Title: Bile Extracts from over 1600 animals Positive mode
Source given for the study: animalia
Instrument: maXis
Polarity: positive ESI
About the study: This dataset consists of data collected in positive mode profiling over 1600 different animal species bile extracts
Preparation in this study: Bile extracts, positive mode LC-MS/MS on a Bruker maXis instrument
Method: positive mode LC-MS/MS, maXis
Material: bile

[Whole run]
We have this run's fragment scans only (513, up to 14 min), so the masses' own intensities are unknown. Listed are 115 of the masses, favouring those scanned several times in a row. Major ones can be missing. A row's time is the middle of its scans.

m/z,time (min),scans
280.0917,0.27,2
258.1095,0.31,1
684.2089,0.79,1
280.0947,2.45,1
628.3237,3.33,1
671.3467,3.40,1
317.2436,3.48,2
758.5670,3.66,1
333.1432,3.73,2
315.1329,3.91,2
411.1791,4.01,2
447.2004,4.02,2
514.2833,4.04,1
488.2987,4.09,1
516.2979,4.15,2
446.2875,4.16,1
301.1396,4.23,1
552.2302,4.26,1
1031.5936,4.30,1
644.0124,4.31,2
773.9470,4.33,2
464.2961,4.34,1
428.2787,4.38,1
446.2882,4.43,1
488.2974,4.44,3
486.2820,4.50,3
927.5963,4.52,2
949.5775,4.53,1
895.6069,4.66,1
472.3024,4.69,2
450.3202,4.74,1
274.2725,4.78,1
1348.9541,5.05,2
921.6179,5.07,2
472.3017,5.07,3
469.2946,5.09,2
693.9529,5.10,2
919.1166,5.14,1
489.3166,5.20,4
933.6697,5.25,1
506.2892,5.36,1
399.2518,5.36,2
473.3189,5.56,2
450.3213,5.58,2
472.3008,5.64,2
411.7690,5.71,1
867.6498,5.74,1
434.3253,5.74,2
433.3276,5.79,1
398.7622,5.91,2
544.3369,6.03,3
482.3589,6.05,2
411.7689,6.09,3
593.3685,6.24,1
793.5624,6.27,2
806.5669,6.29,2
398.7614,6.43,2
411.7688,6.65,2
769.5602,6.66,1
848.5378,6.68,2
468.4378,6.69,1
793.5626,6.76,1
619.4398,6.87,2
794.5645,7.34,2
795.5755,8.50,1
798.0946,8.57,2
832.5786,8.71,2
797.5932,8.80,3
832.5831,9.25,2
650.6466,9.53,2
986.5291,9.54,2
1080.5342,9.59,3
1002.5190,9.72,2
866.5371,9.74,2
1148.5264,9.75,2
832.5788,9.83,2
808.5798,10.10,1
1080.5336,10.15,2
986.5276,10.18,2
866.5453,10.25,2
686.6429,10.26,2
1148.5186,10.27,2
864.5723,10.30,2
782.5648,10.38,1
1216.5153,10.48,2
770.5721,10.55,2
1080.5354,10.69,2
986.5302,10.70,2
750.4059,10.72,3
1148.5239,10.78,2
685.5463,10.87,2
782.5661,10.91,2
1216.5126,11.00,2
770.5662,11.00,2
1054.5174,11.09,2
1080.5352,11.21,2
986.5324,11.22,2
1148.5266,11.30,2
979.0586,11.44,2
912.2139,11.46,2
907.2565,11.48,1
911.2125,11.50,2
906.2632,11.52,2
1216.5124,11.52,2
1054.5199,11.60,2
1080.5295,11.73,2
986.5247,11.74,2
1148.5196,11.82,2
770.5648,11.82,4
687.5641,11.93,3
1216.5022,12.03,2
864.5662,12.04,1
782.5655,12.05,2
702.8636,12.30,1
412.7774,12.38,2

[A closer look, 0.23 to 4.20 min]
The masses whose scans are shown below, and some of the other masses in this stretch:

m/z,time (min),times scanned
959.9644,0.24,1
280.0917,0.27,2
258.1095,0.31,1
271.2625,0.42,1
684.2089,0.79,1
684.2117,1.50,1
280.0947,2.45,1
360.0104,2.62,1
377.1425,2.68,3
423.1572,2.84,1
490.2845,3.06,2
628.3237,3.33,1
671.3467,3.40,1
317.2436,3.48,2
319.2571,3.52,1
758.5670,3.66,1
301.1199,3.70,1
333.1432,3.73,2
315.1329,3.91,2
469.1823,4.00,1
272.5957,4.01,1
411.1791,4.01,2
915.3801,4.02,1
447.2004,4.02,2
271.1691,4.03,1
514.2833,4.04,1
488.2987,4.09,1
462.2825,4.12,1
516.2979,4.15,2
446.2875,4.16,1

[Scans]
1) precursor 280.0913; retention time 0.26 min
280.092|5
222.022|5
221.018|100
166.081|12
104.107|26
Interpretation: [M+Na]+ of C8H20NO6P, probably Glycero-3-phosphocholine, C[N+](C)(C)CCOP(=O)([O-])OCC(O)CO. Confidence 0.86. Class: Glycerophospholipids.
Peak assignments: 280.092 precursor | 221.018 C5H11NaO6P+ (C3H9N lost) | 104.107 C5H14NO+ choline
Chance of each structure for C8H20NO6P [M+Na]+: 0.86 Glycero-3-phosphocholine, C[N+](C)(C)CCOP(=O)([O-])OCC(O)CO | 0.07 beta-glycerylphosphocholine, C[N+](C)(C)CCOP(=O)([O-])OC(CO)CO | 0.07 none of these

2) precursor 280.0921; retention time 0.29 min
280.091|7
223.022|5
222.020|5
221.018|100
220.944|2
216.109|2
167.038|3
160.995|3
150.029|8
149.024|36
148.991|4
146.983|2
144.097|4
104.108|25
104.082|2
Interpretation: Tentatively Glycero-3-phosphocholine, C[N+](C)(C)CCOP(=O)([O-])OCC(O)CO (C8H20NO6P, [M+Na]+). Confidence 0.58.
Peak assignments: 280.091 precursor | 221.018 C5H11NaO6P+ (C3H9N lost) | 104.108 C5H14NO+ (C3H6NaO5P lost)
Chance of each structure for C8H20NO6P [M+Na]+: 0.58 Glycero-3-phosphocholine, C[N+](C)(C)CCOP(=O)([O-])OCC(O)CO | 0.04 beta-glycerylphosphocholine, C[N+](C)(C)CCOP(=O)([O-])OC(CO)CO | 0.38 none of these

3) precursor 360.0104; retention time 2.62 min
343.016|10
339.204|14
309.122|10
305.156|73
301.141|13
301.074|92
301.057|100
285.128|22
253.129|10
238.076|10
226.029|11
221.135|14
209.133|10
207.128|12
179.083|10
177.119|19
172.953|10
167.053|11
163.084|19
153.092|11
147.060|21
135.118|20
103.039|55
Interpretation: Low-mass fragments fit 135.118 C10H15+, 103.039 C4H7O3+. No formula scored well. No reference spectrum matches.

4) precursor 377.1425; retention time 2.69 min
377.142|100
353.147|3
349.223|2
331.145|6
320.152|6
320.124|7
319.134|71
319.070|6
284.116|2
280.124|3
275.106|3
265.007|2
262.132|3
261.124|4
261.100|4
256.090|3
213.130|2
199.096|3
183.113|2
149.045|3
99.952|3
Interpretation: Composition C17H21N4O6+; not identified further. A better scan would help confirm this.

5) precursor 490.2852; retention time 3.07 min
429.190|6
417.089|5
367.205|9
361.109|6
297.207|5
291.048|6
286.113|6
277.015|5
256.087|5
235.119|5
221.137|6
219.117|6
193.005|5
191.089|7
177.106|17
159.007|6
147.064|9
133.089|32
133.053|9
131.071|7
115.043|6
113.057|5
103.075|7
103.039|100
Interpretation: Ion formula probably C20H44NO12+. Confidence 0.84.
Peak assignments: 297.207 C17H29O4+ | 286.113 C9H20NO9+ | 221.137 C10H21O5+ | 219.117 C17H15+ | 147.064 C6H11O4+ | 131.071 C6H11O3+ | 103.075 C5H11O2+ | 103.039 C4H7O3+

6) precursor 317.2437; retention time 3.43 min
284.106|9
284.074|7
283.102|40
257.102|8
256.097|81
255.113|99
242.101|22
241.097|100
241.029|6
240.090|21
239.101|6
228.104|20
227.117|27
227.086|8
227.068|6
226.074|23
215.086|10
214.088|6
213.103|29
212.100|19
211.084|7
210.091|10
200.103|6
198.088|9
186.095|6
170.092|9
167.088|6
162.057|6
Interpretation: Ion formula probably C21H33O2+. May be an in-source fragment. Much of the strong signal is not assigned to this ion.

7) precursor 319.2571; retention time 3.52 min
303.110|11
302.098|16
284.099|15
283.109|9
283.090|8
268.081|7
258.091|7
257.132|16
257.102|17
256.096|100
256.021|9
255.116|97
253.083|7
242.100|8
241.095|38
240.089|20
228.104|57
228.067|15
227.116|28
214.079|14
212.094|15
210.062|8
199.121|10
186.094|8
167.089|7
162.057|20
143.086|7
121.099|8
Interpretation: No formula scored well. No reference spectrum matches.

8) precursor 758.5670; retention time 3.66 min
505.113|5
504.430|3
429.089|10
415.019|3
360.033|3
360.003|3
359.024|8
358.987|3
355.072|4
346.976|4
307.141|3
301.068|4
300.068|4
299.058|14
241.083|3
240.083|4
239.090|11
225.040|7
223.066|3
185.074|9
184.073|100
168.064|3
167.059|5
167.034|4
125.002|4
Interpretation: Lipid: PC 34:2 (C42H80NO8P, [M+H]+).
Peak assignments: 239.090 C12H15O5+ | 184.073 C5H15NO4P+

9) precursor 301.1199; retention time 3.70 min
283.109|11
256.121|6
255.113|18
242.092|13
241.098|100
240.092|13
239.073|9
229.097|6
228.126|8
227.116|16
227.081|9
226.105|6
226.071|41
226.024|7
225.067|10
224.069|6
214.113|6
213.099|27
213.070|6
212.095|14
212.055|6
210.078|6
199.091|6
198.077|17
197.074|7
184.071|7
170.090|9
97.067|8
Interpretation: C16H17N2O4+; most likely C16H16N2O4 as [M+H]+. No structure assigned. Confidence 0.73.
Peak assignments: 283.109 C16H15N2O3+ (H2O lost) | 255.113 C15H15N2O2+ (CH2O2 lost) | 241.098 C14H13N2O2+ (C2H4O2 lost) | 229.097 C13H13N2O2+ (C3H4O2 lost) | 227.081 C13H11N2O2+ (C3H6O2 lost) | 225.067 C13H9N2O2+ (C3H8O2 lost) | 224.069 C14H10NO2+ (C2H7NO2 lost) | 198.077 C9H12NO4+ (C7H5N lost)

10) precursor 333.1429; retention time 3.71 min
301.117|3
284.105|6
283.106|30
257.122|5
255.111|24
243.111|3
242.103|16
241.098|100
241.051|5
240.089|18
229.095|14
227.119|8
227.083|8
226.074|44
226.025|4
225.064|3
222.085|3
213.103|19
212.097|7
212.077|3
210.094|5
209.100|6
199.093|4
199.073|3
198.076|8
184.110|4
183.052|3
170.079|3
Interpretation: C17H21N2O5+; most likely C17H20N2O5 as [M+H]+. No structure assigned. Confidence 0.92.
Peak assignments: 283.106 C16H15N2O3+ | 255.111 C15H15N2O2+ (C2H6O3 lost) | 241.098 C14H13N2O2+ (C3H8O3 lost) | 241.051 C14H9O4+ | 229.095 C13H13N2O2+ (C4H8O3 lost) | 227.119 C14H15N2O+ (C3H6O4 lost) | 227.083 C13H11N2O2+ (C4H10O3 lost) | 213.103 C13H13N2O+ (C4H8O4 lost) | 198.076 C9H12NO4+ (C8H9NO lost)

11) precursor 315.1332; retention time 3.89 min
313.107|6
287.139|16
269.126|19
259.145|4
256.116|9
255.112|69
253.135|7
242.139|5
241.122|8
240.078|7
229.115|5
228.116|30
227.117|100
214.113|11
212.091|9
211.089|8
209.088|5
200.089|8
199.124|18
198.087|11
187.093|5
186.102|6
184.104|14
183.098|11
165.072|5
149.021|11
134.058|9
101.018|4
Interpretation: C17H19N2O4+; most likely C17H18N2O4 as [M+H]+. No structure assigned. Confidence 0.87.
Peak assignments: 287.139 C16H19N2O3+ (CO lost) | 269.126 C16H17N2O2+ (CH2O2 lost) | 259.145 C15H19N2O2+ (C2O2 lost) | 255.112 C15H15N2O2+ (C2H4O2 lost) | 241.122 C16H17O2+ (CH2N2O2 lost) | 227.117 C14H15N2O+ (C3H4O3 lost) | 212.091 C10H14NO4+ (C7H5N lost) | 199.124 C13H15N2+ (C4H4O4 lost)

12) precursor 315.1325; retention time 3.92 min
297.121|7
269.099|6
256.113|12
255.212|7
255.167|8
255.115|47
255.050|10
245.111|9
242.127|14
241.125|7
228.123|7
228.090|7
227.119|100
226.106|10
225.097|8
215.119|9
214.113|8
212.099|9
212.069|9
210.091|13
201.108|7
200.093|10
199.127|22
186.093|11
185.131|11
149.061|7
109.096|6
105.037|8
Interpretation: C17H19N2O4+; most likely C17H18N2O4 as [M+H]+. No structure assigned. Confidence 0.77.
Peak assignments: 297.121 C17H17N2O3+ (H2O lost) | 227.119 C14H15N2O+ (C3H4O3 lost) | 226.106 C11H16NO4+ (C6H3N lost) | 215.119 C13H15N2O+ (C4H4O3 lost) | 212.069 C13H10NO2+ (C4H9NO2 lost) | 210.091 C14H12NO+ (C3H7NO3 lost) | 200.093 C9H14NO4+ (C8H5N lost) | 185.131 C14H17+ (C3H2N2O4 lost)

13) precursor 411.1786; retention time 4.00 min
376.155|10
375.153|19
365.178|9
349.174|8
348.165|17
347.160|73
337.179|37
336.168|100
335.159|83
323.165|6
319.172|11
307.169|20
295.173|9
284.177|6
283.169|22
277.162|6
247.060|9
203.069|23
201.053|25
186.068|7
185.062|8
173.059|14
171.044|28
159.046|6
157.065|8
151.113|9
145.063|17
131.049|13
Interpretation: Losses from the precursor: C2H2O3 to 337.179. Low-mass fragments fit 151.113 C10H15O+. No formula scored well. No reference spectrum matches.

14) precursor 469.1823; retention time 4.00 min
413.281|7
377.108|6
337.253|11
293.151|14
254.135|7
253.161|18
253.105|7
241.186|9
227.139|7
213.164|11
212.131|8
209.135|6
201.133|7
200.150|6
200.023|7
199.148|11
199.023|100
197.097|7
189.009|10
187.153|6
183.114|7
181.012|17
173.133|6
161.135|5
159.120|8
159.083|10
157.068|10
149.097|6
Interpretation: C24H30NaO8+; most likely C24H30O8 as [M+Na]+. No structure assigned. Confidence 0.81.
Peak assignments: 293.151 C18H22NaO2+ (C6H8O6 lost) | 227.139 C14H20NaO+ | 213.164 C16H21+ | 199.148 C15H19+ | 199.023 C8H7O6+ | 197.097 C14H13O+ | 173.133 C13H17+
Chance of each structure for C24H30O8 [M+Na]+: 0.36 Estrone-3-(beta-D-glucuronide), CC12CCC3c4ccc(OC5OC(C(=O)O)C(O)C(O)C5O)cc4CCC3C1CCC2=O | 0.64 none of these

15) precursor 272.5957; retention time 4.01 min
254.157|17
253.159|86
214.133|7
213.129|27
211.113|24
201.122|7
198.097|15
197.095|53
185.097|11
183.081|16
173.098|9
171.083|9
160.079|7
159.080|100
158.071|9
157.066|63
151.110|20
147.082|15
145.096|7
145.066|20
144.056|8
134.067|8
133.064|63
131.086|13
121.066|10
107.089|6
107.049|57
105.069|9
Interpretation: No formula scored well. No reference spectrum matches.

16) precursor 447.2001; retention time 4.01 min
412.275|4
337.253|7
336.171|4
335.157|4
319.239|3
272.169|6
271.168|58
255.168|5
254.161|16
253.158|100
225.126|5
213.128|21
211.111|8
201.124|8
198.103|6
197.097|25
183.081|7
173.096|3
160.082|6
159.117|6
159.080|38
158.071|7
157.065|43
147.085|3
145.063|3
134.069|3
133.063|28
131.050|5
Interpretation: Appears at about the same time as scan 14, and the two masses fit one molecule, C24H30O8, as [M+Na]+ there and [M+H]+ here. So this ion is probably C24H31O8+.
Peak assignments: 271.168 C18H23O2+ (C6H8O6 lost) | 253.158 C18H21O+ (C6H10O7 lost) | 225.126 C16H17O+ | 213.128 C15H17O+ | 211.111 C15H15O+ | 197.097 C14H13O+ | 183.081 C13H11O+ | 159.117 C12H15+ | 159.080 C11H11O+ | 157.065 C11H9O+ | 133.063 C9H9O+

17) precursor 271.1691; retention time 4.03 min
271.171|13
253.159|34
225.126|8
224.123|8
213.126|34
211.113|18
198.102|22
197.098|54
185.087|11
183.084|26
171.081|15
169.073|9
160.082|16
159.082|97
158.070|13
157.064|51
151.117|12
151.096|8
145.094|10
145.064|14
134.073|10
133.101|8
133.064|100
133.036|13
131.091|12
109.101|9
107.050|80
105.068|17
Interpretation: Likely Estrone, CC12CCC3c4ccc(O)cc4CCC3C1CCC2=O or a close isomer (C18H22O2, [M+H]+). Confidence 0.74.
Peak assignments: 271.171 precursor | 253.159 C18H21O+ (H2O lost) | 225.126 C16H17O+ (C2H6O lost) | 213.126 C15H17O+ (C3H6O lost) | 211.113 C15H15O+ (C3H8O lost) | 171.081 C12H11O+ (C6H12O lost) | 159.082 C11H11O+ (C7H12O lost) | 157.064 C11H9O+ (C7H14O lost) | 145.064 C10H9O+ (C8H14O lost) | 133.101 C10H13+ (C8H10O2 lost) | 133.064 C9H9O+ (C9H14O lost) | 109.101 C8H13+ (C10H10O2 lost) | 107.050 C7H7O+ (C11H16O lost)
Chance of each structure for C18H22O2 [M+H]+: 0.49 Estrone, CC12CCC3c4ccc(O)cc4CCC3C1CCC2=O | 0.05 CC12CCC(=O)C1C1CCc3cc(O)ccc3C1CC2 | 0.03 CC12CCC3c4ccc(O)cc4CCC3C1CC(=O)C2 | 0.03 CC12CCC3c4ccc(O)cc4CCC3C1CC1OC12 | 0.40 none of these

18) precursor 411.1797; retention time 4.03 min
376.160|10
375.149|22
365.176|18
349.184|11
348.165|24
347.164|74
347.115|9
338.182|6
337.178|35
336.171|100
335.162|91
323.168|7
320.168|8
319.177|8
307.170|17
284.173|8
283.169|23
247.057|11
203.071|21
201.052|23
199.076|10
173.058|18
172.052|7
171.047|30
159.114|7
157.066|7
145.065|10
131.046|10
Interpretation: Ion formula probably C21H31O6S+. A better scan would help confirm this. Much of the strong signal is not assigned to this ion.

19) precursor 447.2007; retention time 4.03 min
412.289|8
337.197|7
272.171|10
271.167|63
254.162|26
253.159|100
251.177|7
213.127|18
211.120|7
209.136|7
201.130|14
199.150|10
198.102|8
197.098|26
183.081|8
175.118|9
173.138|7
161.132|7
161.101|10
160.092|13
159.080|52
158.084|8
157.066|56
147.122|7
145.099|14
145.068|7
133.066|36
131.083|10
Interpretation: Appears at about the same time as scan 14, and together they fit one molecule, C24H30O8, as [M+Na]+ there and [M+H]+ here. That would make the ion C24H31O8+.
Peak assignments: 271.167 C18H23O2+ (C6H8O6 lost) | 253.159 C18H21O+ (C6H10O7 lost) | 251.177 C19H23+ (C5H8O8 lost) | 213.127 C15H17O+ | 209.136 C9H21O5+ | 183.081 C13H11O+ | 161.132 C12H17+ | 159.080 C11H11O+ | 157.066 C11H9O+ | 133.066 C9H9O+
Chance of each structure: 0.23 Estrone-3-(beta-D-glucuronide), CC12CCC3c4ccc(OC5OC(C(=O)O)C(O)C(O)C5O)cc4CCC3C1CCC2=O as [M+H]+ | 0.08 16-Glucuronide-estriol, CC12CCC3c4ccc(O)cc4CCC3C1CC(OC1OC(C(=O)O)C(O)C(O)C1O)C2O as [M+H-H2O]+ | 0.69 none of these

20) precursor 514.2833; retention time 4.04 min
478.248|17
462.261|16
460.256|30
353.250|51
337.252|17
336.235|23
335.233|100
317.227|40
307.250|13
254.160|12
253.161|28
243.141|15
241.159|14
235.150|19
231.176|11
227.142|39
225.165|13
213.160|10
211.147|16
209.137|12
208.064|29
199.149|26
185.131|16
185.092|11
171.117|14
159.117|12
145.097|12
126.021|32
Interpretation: Composition C26H44NO7S+; not identified further. Confidence 1.00. Class: Steroids and steroid derivatives.
Peak assignments: 337.252 C24H33O+ | 254.160 C10H24NO6+ | 253.161 C15H25OS+ | 243.141 C13H23O2S+ | 241.159 C17H21O+ | 235.150 C15H23S+ | 227.142 C16H19O+ | 225.165 C17H21+ | 211.147 C16H19+ | 208.064 C7H14NO4S+ | 199.149 C15H19+ | 171.117 C13H15+ | 159.117 C12H15+ | 126.021 C2H8NO3S+

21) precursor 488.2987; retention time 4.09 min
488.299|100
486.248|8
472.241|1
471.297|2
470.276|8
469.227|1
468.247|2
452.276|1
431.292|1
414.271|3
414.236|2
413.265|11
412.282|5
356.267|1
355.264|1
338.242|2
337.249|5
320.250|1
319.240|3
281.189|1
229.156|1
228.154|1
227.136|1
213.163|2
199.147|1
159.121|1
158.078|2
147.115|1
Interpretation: [M+Na]+ of C26H43NO6; a weak lead is glycocholic acid, CC(CCC(=O)NCC(=O)O)C1CCC2C3C(O)CC4CC(O)CCC4(C)C3CC(O)C12C or something close to it. Confidence 0.59.
Peak assignments: 488.299 precursor | 413.265 C24H38NaO4+ (C2H5NO2 lost) | 355.264 C24H35O2+ | 281.189 C18H26NaO+ | 229.156 C14H22NaO+ | 213.163 C16H21+ | 199.147 C15H19+ | 158.078 C5H13NNaO3+

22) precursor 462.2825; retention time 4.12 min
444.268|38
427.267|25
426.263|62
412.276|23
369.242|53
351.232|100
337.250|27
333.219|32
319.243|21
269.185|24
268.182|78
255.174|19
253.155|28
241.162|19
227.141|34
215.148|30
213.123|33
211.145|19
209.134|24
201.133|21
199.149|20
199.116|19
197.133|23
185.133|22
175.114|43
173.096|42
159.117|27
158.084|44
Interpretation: C26H40NO6+; most likely C26H39NO6 as [M+H]+. No structure assigned. Confidence 0.77.
Peak assignments: 426.263 C26H36NO4+ (2 H2O lost) | 369.242 C24H33O3+ (C2H7NO3 lost) | 351.232 C24H31O2+ | 337.250 C24H33O+ (C2H7NO5 lost) | 333.219 C24H29O+ | 319.243 C24H31+ | 255.174 C18H23O+ | 227.141 C16H19O+ | 209.134 C16H17+ | 199.149 C15H19+ | 197.133 C15H17+ | 185.133 C14H17+ | 173.096 C12H13O+ | 159.117 C12H15+

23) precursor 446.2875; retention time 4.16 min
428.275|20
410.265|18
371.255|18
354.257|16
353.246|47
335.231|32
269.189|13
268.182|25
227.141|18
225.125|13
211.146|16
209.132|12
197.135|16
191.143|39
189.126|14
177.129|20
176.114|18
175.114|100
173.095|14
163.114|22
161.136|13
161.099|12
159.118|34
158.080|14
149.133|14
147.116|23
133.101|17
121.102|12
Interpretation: Ion formula probably C26H40NO5+. A better scan would help confirm this. Confidence 0.85.
Peak assignments: 410.265 C26H36NO3+ (2 H2O lost) | 371.255 C24H35O3+ (C2H5NO2 lost) | 353.246 C24H33O2+ (C2H7NO3 lost) | 269.189 C19H25O+ (C7H15NO4 lost) | 211.146 C16H19+ | 209.132 C16H17+ | 191.143 C13H19O+ | 189.126 C13H17O+ | 173.095 C12H13O+ | 158.080 C7H12NO3+ | 149.133 C11H17+ | 147.116 C11H15+ | 133.101 C10H13+ | 121.102 C9H13+

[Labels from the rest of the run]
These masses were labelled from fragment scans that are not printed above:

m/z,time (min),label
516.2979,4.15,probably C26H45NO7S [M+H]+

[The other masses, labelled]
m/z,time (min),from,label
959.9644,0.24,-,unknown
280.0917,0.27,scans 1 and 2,"likely Glycero-3-phosphocholine, C8H20NO6P [M+Na]+"
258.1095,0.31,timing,probably [M+H]+ of the molecule that gives 280.0917 (likely Glycero-3-phosphocholine)
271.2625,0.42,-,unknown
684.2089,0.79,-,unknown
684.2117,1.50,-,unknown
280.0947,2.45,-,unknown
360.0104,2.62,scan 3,unknown
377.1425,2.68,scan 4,probably C17H21N4O6+
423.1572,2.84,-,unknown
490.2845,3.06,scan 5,tentatively C20H44NO12+
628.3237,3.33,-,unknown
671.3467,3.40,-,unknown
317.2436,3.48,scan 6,tentatively C21H33O2+ (the spectrum may be mixed)
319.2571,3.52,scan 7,unknown
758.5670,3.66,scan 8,"PC 34:2, C42H80NO8P [M+H]+"
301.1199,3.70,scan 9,probably C16H16N2O4 [M+H]+
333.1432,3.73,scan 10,probably C17H20N2O5 [M+H]+
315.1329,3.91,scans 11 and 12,probably C17H18N2O4 [M+H]+
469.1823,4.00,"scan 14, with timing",probably [M+Na]+ of the molecule that gives 447.2004 (C24H30O8)
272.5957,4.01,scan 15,unknown
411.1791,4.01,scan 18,tentatively C21H31O6S+ (the spectrum may be mixed)
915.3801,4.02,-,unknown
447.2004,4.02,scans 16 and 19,probably C24H30O8 [M+H]+
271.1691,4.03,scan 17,"likely Estrone or an isomer, C18H22O2 [M+H]+"
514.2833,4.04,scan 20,C26H44NO7S+
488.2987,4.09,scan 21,"tentatively glycocholic acid or an isomer, C26H43NO6 [M+Na]+"
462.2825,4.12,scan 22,probably C26H39NO6 [M+H]+
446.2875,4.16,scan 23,tentatively C26H40NO5+

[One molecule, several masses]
- At 0.27 min, 2 masses probably come from one molecule, likely Glycero-3-phosphocholine (C8H20NO6P): 280.0917 [M+Na]+ and 258.1095 [M+H]+.
- At 4.02 min, 2 masses probably come from one molecule, C24H30O8: 447.2004 [M+H]+ and 469.1823 [M+Na]+.